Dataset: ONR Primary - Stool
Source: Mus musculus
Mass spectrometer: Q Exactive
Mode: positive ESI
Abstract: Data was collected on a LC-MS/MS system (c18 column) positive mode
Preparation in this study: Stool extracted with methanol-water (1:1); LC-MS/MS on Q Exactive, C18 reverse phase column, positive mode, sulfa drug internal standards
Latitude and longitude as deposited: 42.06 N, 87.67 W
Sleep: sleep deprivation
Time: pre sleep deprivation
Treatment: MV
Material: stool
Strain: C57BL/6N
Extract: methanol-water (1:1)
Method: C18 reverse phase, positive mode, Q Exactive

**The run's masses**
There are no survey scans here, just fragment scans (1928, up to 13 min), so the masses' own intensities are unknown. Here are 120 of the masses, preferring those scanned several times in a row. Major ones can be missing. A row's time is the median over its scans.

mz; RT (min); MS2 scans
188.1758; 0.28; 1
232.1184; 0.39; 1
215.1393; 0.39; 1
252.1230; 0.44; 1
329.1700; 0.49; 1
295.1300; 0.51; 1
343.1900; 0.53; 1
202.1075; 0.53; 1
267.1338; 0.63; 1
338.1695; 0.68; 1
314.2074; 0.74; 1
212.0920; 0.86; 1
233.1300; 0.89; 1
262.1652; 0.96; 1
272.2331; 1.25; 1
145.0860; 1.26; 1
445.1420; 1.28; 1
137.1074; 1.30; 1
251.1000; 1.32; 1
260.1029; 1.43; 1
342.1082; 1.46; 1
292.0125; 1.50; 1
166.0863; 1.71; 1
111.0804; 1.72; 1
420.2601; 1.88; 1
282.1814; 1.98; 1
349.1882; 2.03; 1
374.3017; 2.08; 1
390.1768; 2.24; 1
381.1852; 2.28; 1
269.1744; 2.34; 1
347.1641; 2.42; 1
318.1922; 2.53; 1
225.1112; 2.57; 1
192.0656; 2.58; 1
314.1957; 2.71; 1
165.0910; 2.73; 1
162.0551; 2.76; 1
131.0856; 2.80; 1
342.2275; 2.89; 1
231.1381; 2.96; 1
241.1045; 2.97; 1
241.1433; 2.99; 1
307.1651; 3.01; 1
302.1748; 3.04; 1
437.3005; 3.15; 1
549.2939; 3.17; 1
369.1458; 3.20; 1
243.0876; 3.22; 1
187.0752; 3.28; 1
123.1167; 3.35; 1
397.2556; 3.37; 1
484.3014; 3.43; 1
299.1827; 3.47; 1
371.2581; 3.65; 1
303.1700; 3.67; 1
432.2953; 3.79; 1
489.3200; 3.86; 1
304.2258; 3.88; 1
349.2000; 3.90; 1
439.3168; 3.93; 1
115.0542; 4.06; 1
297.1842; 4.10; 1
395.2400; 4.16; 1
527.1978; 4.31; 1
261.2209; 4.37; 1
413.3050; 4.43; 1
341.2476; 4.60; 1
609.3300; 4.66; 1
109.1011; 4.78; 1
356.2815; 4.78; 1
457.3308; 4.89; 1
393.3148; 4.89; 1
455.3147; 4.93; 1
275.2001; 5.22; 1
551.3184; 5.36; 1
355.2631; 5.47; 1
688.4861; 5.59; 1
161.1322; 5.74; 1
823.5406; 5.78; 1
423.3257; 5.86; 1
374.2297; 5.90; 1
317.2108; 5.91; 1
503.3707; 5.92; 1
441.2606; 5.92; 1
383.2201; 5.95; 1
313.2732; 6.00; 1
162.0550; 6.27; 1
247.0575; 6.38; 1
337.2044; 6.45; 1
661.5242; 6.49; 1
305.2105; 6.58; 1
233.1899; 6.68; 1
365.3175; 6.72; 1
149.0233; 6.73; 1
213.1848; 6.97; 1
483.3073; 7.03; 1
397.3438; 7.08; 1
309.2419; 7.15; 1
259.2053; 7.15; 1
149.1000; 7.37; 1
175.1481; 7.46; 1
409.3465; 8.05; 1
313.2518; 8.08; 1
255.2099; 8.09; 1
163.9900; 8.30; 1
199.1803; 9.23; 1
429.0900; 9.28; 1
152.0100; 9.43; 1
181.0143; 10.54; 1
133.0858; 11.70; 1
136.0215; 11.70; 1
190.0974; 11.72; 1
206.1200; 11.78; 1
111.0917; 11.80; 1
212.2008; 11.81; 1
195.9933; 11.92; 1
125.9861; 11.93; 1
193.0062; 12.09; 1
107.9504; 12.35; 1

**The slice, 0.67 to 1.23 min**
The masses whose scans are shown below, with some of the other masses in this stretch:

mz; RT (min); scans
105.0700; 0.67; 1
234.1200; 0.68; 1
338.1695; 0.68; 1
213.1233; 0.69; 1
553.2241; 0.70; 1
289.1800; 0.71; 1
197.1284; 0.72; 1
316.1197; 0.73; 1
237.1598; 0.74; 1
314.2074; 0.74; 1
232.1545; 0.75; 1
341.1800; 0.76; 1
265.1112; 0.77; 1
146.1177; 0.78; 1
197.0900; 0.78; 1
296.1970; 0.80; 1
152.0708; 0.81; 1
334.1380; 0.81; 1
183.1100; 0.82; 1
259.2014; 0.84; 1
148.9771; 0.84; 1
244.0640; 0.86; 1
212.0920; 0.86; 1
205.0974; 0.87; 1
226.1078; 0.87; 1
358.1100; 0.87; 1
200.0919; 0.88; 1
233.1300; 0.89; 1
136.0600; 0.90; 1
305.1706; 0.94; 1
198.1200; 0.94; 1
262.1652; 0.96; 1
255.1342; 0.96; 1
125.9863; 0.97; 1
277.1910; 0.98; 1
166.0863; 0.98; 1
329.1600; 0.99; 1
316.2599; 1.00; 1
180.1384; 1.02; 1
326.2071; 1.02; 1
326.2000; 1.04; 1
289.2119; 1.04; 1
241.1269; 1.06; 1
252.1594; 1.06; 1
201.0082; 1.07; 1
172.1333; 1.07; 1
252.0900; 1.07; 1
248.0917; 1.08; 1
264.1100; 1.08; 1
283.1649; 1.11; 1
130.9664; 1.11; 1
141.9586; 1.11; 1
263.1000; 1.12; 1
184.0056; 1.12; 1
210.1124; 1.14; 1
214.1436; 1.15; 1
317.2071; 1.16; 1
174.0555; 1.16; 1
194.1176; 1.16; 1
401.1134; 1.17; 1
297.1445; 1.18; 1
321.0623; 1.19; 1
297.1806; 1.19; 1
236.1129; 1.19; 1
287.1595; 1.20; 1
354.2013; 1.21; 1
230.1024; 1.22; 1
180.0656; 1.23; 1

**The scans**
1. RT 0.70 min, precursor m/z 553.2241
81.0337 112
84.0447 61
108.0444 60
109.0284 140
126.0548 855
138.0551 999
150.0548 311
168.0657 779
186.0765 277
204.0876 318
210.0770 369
Composition C22H37N2O14+; not identified further. Class: Organooxygen compounds.
Annotated peaks: 81.0337 C5H5O+; 84.0447 C4H6NO+; 108.0444 C6H6NO+; 109.0284 C6H5O2+; 126.0548 C6H8NO2+; 138.0551 C7H8NO2+; 150.0548 C8H8NO2+; 168.0657 C8H10NO3+; 186.0765 C8H12NO4+; 204.0876 C8H14NO5+; 210.0770 C10H12NO4+

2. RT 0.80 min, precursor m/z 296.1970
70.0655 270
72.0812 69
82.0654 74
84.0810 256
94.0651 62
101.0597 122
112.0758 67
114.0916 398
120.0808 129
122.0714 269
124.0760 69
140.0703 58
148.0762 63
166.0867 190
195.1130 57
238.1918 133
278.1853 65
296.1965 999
Best ion formula, uncertain: C15H26N3O3+. This ion alone may not settle the call.
Annotated peaks: 70.0655 C4H8N+; 72.0812 C4H10N+; 82.0654 C5H8N+; 84.0810 C5H10N+; 94.0651 C6H8N+; 101.0597 C5H9O2+; 112.0758 C6H10NO+; 114.0916 C6H12NO+; 120.0808 C8H10N+; 122.0714 C6H8N3+; 140.0703 C7H10NO2+; 148.0762 C9H10NO+; 166.0867 C9H12NO2+; 195.1130 C10H15N2O2+; 238.1918 C13H24N3O+ (C2H2O2 lost); 278.1853 C15H24N3O2+ (H2O lost); 296.1965 precursor

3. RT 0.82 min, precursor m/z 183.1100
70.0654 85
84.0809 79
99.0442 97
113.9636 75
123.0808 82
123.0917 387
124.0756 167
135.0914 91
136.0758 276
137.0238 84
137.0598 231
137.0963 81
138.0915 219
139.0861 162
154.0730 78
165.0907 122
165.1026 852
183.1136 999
Small ions: 84.0809 C5H10N+, 70.0654 C4H8N+. Formula: undetermined. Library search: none.

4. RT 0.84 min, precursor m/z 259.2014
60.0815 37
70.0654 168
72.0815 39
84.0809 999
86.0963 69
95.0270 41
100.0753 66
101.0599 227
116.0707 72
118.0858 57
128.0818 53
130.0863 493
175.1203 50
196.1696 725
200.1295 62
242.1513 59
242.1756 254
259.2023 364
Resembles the [M+H]+ spectrum of Lys-C4:0 (CCCC(=O)NC(CCCCN)C(=O)O, m/z 217.1547); the precursor differs by +C3H6. Ion C13H27N2O3+, neutral C13H26N2O3. The link is tentative.
Annotated peaks: 70.0654 C4H8N+; 72.0815 C4H10N+; 84.0809 C5H10N+; 116.0707 C5H10NO2+; 130.0863 C6H12NO2+; 196.1696 C12H22NO+ (CH5NO2 lost); 242.1756 C13H24NO3+ (NH3 lost); 259.2023 precursor

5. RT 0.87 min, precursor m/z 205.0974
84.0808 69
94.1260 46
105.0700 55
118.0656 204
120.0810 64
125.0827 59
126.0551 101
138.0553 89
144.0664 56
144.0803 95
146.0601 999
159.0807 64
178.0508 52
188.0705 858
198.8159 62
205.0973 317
Composition C11H13N2O2+; not identified further. Class: Indoles and derivatives.
Annotated peaks: 84.0808 C5H10N+; 105.0700 C8H9+; 118.0656 C8H8N+ (C3H5NO2 lost); 120.0810 C8H10N+ (C3H3NO2 lost); 126.0551 C6H8NO2+ (C5H5N lost); 138.0553 C7H8NO2+ (C4H5N lost); 144.0803 C10H10N+ (CH3NO2 lost); 146.0601 C9H8NO+ (C2H5NO lost); 188.0705 C11H10NO2+ (NH3 lost); 205.0973 precursor

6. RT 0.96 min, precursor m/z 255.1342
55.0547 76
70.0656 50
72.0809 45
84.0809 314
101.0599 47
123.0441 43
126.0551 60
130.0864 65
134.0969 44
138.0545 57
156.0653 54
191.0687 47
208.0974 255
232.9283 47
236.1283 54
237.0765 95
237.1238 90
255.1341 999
Composition C12H19N2O4+; not identified further. This scan alone may not settle the call.
Annotated peaks: 55.0547 C4H7+; 70.0656 C4H8N+; 72.0809 C4H10N+; 84.0809 C5H10N+; 101.0599 C5H9O2+; 123.0441 C7H7O2+; 126.0551 C6H8NO2+; 130.0864 C6H12NO2+; 134.0969 C9H12N+; 138.0545 C7H8NO2+; 156.0653 C7H10NO3+ (C5H9NO lost); 208.0974 C11H14NO3+ (CH5NO lost); 237.1238 C12H17N2O3+ (H2O lost); 255.1341 precursor

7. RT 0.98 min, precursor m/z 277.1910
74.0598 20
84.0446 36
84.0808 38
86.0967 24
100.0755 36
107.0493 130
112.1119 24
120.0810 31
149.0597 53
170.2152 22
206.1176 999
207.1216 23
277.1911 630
Likely formula C16H24N2O2 ([M+H]+, ion C16H25N2O2+).
Annotated peaks: 107.0493 C7H7O+; 149.0597 C9H9O2+; 206.1176 C12H16NO2+ (C4H9N lost); 277.1911 precursor
Chance of each structure for C16H24N2O2 [M+H]+: O=C(CCc1ccc(O)cc1)NCCCN1CCCC1 (in silico) 0.21; not listed 0.79

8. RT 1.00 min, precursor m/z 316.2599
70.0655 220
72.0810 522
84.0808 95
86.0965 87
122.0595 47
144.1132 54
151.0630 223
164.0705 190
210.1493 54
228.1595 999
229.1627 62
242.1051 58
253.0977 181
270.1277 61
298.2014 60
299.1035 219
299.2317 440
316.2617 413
Likely formula C16H33N3O3 ([M+H]+, ion C16H34N3O3+).
Annotated peaks: 70.0655 C4H8N+; 72.0810 C4H10N+; 84.0808 C5H10N+; 86.0965 C5H12N+; 122.0595 C7H8NO+; 144.1132 C6H14N3O+; 151.0630 C8H9NO2+•; 164.0705 C9H10NO2+; 228.1595 C12H22NO3+ (C4H12N2 lost); 299.2317 C16H31N2O3+ (NH3 lost); 316.2617 precursor
Chance of each structure for C16H33N3O3 [M+H]+: NCCCCNCCCNC(=O)CCCCCCCC(=O)O (in silico) 0.14; NCCCNCCCCNC(=O)CCCCCCCC(=O)O (in silico) 0.06; not listed 0.80

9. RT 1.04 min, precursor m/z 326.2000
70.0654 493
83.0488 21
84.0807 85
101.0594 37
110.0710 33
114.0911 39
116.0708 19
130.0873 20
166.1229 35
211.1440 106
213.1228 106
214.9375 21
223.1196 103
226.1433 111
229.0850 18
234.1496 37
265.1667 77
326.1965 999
Small ions: 166.1229 C10H16NO+, 110.0710 C5H8N3+, 84.0807 C5H10N+, 70.0654 C4H8N+. Formula: undetermined. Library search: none.

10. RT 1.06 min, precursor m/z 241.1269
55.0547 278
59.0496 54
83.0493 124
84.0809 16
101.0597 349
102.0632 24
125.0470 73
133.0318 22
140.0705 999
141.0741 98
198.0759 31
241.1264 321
Best ion formula, uncertain: C12H18NO4+. The selected precursor is its M+1 isotope peak.

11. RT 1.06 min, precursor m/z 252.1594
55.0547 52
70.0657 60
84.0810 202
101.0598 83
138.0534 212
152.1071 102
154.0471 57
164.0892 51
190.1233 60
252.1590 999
Best ion formula, uncertain: C14H22NO3+.
Annotated peaks: 55.0547 C4H7+; 70.0657 C4H8N+; 84.0810 C5H10N+; 101.0598 C5H9O2+; 152.1071 C9H14NO+; 190.1233 C12H16NO+ (C2H6O2 lost); 252.1590 precursor

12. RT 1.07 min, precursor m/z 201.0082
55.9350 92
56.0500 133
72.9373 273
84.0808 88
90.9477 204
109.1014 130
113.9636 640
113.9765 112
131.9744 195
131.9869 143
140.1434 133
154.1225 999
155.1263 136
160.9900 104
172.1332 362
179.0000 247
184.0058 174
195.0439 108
Probably not a sample metabolite as such: iron adduct ion, FeC6H11NO3+.

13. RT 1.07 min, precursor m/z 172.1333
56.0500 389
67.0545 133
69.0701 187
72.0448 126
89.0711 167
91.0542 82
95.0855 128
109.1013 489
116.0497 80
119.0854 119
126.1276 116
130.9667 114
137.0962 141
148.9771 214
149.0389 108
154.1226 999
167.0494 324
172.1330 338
Composition C9H18NO2+; not identified further.
Annotated peaks: 56.0500 C3H6N+; 67.0545 C5H7+; 69.0701 C5H9+; 72.0448 C3H6NO+; 91.0542 C7H7+; 95.0855 C7H11+ (C2H7NO2 lost); 109.1013 C8H13+ (CH5NO2 lost); 119.0854 C9H11+ (2 H2O + NH3 lost); 126.1276 C8H16N+ (CH2O2 lost); 137.0962 C9H13O+ (H2O + NH3 lost); 154.1226 C9H16NO+ (H2O lost); 172.1330 precursor

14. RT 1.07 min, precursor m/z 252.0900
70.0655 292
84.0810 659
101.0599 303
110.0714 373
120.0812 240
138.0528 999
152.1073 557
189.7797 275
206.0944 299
Ranked ion formulas (unconfirmed): C9H18NO5S+ 0.74. Top candidate: [M+H]+ of C9H17NO5S. Assuming C9H18NO5S+: peaks explained: 152.1073 C9H14NO+, 120.0812 C8H10N+, 101.0599 C5H9O2+, 84.0810 C5H10N+, 70.0655 C4H8N+. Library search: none.

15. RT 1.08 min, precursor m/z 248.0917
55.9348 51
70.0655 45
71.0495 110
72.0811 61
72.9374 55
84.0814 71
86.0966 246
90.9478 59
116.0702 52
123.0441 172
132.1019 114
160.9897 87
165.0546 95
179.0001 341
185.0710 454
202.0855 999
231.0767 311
Likely formula C13H13NO4 ([M+H]+, ion C13H14NO4+).

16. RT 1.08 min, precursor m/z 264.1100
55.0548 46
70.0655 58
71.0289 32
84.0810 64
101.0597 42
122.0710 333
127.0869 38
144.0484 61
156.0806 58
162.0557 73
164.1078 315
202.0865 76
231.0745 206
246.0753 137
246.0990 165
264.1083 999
Precursor loses H2O to 246.0990. Small ions: 156.0806 C11H10N+, 127.0869 C6H11N2O+, 122.0710 C6H8N3+, 101.0597 C5H9O2+, 84.0810 C5H10N+, 70.0655 C4H8N+, 55.0548 C4H7+. Ranked ion formulas (unconfirmed): C11H14N5O3+ 0.10. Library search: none.

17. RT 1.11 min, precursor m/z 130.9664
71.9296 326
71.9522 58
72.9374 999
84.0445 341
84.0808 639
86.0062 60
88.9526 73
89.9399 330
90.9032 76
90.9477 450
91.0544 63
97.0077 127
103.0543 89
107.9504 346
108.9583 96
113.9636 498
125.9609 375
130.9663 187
Likely inorganic or metal-containing ion.

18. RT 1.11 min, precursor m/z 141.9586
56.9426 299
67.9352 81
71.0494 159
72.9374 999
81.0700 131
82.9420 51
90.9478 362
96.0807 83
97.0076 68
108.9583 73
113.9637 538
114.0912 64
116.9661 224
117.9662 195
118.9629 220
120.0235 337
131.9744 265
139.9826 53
Likely inorganic or metal-containing ion.

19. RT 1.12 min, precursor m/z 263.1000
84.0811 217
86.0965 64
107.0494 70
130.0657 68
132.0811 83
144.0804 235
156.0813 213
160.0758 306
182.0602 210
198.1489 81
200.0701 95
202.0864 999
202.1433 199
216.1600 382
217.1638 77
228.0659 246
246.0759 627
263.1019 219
Small ions: 132.0811 C9H10N+, 107.0494 C7H7O+, 86.0965 C5H12N+, 84.0811 C5H10N+. Formula: undetermined. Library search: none.

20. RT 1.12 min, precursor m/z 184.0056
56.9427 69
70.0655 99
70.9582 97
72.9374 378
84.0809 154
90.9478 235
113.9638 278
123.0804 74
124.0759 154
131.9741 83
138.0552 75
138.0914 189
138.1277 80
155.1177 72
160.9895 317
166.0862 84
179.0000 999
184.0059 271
Likely inorganic or metal-containing ion.

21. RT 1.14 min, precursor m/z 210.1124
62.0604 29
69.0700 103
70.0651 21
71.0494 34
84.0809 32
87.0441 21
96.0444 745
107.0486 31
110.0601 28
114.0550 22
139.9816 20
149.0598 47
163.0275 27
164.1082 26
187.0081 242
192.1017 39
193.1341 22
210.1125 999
Likely formula C11H15NO3 ([M+H]+, ion C11H16NO3+).
Annotated peaks: 69.0700 C5H9+; 71.0494 C4H7O+; 84.0809 C5H10N+; 96.0444 C5H6NO+; 107.0486 C7H7O+; 149.0598 C9H9O2+ (C2H7NO lost); 192.1017 C11H14NO2+ (H2O lost); 210.1125 precursor

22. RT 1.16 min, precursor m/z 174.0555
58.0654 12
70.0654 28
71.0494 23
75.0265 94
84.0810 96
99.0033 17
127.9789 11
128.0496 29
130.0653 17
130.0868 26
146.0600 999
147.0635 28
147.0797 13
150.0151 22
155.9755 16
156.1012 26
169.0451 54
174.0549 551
Composition C10H8NO2+; not identified further. This scan alone may not settle the call.
Annotated peaks: 146.0600 C9H8NO+ (CO lost); 174.0549 precursor

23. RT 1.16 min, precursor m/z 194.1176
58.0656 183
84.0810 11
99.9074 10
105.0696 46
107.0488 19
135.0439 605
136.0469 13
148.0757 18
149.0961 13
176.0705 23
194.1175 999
Tentatively (4-carboxyphenyl)methyl-trimethylazanium, C[N+](C)(C)Cc1ccc(C(=O)O)cc1 or a related isomer (C11H16NO2, [M]+).
Annotated peaks: 58.0656 C3H8N+; 105.0696 C8H9+ (C3H7NO2 lost); 135.0439 C8H7O2+ (C3H9N lost); 194.1175 precursor
Chance of each structure for C11H16NO2 [M]+: (4-carboxyphenyl)methyl-trimethylazanium, C[N+](C)(C)Cc1ccc(C(=O)O)cc1 0.49; (3-carboxyphenyl)methyl-trimethylazanium, C[N+](C)(C)Cc1cccc(C(=O)O)c1 0.06; not listed 0.45

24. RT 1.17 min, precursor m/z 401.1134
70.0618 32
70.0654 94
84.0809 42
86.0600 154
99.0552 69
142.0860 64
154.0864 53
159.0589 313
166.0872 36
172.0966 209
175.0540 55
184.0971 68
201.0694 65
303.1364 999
[M+H]+ of C13H25N2O8PS; best candidate, uncertain: S-acetylphosphopantotheine, CC(=O)SCCNC(=O)CCNC(=O)C(O)C(C)(C)COP(=O)(O)O. Class: Carboxylic acids and derivatives.
Annotated peaks: 70.0654 C4H8N+; 84.0809 C5H10N+; 86.0600 C4H8NO+; 99.0552 C4H7N2O+; 142.0860 C7H12NO2+; 154.0864 C8H12NO2+; 159.0589 C6H11N2OS+; 172.0966 C8H14NO3+; 175.0540 C6H11N2O2S+; 184.0971 C9H14NO3+; 201.0694 C8H13N2O2S+; 303.1364 C13H23N2O4S+ (H3PO4 lost)
Chance of each structure for C13H25N2O8PS [M+H]+: S-acetylphosphopantotheine, CC(=O)SCCNC(=O)CCNC(=O)C(O)C(C)(C)COP(=O)(O)O 0.65; not listed 0.35

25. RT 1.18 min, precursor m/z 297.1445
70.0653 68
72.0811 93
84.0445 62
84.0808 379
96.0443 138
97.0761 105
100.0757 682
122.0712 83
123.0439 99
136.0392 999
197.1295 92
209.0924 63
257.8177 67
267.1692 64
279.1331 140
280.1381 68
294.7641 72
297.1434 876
Formula C14H20N2O5 ([M+H]+), rings plus double bonds: 6. No structure assigned.
Annotated peaks: 70.0653 C4H8N+; 72.0811 C4H10N+; 84.0445 C4H6NO+; 84.0808 C5H10N+; 96.0443 C5H6NO+; 97.0761 C5H9N2+; 100.0757 C5H10NO+; 123.0439 C7H7O2+; 136.0392 C7H6NO2+; 209.0924 C10H13N2O3+ (C4H8O2 lost); 279.1331 C14H19N2O4+ (H2O lost); 297.1434 precursor

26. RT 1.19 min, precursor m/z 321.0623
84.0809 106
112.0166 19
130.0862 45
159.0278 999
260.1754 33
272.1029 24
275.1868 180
[M+Na]+ of C11H14N4O4S; best candidate, uncertain: 5'-Methylthioinosine, CSCC1OC(n2cnc3c(=O)[nH]cnc32)C(O)C1O.
Annotated peaks: 84.0809 C5H10N+; 130.0862 C6H12NO2+; 159.0278 C5H4N4NaO+
Chance of each structure for C11H14N4O4S [M+Na]+: 5'-Methylthioinosine, CSCC1OC(n2cnc3c(=O)[nH]cnc32)C(O)C1O 0.54; CC1(n2cnc3c(=O)[nH]cnc32)OC(CO)C(O)C1S 0.05; CSC1OC(Cn2cnc3c(=O)[nH]cnc32)C(O)C1O 0.04; not listed 0.37

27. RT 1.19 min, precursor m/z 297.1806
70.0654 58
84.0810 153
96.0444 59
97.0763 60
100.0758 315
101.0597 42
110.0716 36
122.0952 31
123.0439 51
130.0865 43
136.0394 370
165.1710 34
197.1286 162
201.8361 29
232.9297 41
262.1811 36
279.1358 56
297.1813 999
Likely formula C15H24N2O4 ([M+H]+, ion C15H25N2O4+). This scan alone may not settle the call.
Annotated peaks: 70.0654 C4H8N+; 84.0810 C5H10N+; 96.0444 C5H6NO+; 97.0763 C5H9N2+; 100.0758 C5H10NO+; 101.0597 C5H9O2+; 123.0439 C7H7O2+; 130.0865 C6H12NO2+; 136.0394 C7H6NO2+; 197.1286 C10H17N2O2+; 297.1813 precursor

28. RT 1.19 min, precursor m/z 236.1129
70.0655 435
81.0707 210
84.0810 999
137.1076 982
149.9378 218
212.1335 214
Best ion formula, uncertain: C9H18NO6+. This ion alone may not settle the call.
Annotated peaks: 70.0655 C4H8N+; 81.0707 C6H9+; 84.0810 C5H10N+

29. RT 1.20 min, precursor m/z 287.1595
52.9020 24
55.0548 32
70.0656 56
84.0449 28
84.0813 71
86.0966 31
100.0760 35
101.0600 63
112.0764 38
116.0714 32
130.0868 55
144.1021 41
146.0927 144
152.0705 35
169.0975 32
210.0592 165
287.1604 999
Composition C13H23N2O5+; not identified further. This scan alone may not settle the call.
Annotated peaks: 55.0548 C4H7+; 70.0656 C4H8N+; 84.0449 C4H6NO+; 84.0813 C5H10N+; 86.0966 C5H12N+; 100.0760 C5H10NO+; 101.0600 C5H9O2+; 112.0764 C6H10NO+; 116.0714 C5H10NO2+; 130.0868 C6H12NO2+; 144.1021 C7H14NO2+; 152.0705 C8H10NO2+; 169.0975 C8H13N2O2+; 287.1604 precursor

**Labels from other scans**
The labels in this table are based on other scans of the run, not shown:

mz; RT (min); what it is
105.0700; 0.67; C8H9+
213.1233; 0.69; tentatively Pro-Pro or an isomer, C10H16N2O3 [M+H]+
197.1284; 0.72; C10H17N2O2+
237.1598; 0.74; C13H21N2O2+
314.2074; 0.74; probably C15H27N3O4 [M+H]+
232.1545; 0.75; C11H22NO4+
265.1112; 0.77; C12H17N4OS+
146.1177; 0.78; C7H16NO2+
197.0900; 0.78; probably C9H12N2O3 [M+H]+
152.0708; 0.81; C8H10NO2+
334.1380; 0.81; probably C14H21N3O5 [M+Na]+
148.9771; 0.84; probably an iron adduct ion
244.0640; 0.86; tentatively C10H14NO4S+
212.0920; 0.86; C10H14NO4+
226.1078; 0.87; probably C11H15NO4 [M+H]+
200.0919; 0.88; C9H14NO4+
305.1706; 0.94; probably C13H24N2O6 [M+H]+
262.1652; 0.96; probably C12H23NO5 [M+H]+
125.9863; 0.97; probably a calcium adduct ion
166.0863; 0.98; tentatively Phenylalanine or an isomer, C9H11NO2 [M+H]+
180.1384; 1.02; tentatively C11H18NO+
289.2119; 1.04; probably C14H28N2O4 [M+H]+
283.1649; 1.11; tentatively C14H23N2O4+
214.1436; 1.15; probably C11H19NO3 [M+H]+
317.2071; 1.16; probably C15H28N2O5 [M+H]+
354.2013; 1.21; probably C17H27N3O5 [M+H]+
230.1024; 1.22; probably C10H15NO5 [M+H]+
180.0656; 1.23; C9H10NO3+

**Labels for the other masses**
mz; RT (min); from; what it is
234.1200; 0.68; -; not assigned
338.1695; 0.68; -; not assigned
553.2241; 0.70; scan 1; C22H37N2O14+
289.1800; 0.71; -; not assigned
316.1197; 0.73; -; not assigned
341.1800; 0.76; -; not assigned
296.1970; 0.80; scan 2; tentatively C15H26N3O3+
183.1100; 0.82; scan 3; not assigned
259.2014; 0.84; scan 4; probably C13H26N2O3 [M+H]+
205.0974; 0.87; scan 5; C11H13N2O2+
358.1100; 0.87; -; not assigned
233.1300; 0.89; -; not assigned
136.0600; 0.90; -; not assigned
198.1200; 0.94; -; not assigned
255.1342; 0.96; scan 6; probably C12H19N2O4+
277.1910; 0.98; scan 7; probably C16H24N2O2 [M+H]+
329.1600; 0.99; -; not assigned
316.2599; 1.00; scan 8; probably C16H33N3O3 [M+H]+
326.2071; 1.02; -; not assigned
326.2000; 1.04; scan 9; not assigned
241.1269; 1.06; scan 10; perhaps an isotope peak of C12H18NO4+
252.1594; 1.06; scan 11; tentatively C14H22NO3+
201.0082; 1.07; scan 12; probably an iron adduct ion
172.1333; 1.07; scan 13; C9H18NO2+
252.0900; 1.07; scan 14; not assigned
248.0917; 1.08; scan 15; probably C13H13NO4 [M+H]+
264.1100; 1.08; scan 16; not assigned
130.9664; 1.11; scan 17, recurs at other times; probably an inorganic or metal-containing ion (perhaps background, or a peak's tail)
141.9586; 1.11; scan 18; probably an inorganic or metal-containing ion
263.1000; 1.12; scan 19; not assigned
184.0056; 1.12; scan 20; probably an inorganic or metal-containing ion
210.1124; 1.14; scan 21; probably C11H15NO3 [M+H]+
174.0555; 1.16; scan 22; probably C10H8NO2+
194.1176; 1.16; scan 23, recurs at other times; tentatively (4-carboxyphenyl)methyl-trimethylazanium or an isomer, C11H16NO2 [M]+, usually a lab contaminant (perhaps background, or a peak's tail)
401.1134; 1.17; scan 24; tentatively S-acetylphosphopantotheine, C13H25N2O8PS [M+H]+
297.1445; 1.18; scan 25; probably C14H20N2O5 [M+H]+
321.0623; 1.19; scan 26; tentatively 5'-Methylthioinosine, C11H14N4O4S [M+Na]+
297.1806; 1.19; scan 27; probably C15H24N2O4 [M+H]+
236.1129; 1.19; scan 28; tentatively C9H18NO6+
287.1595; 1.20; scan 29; probably C13H23N2O5+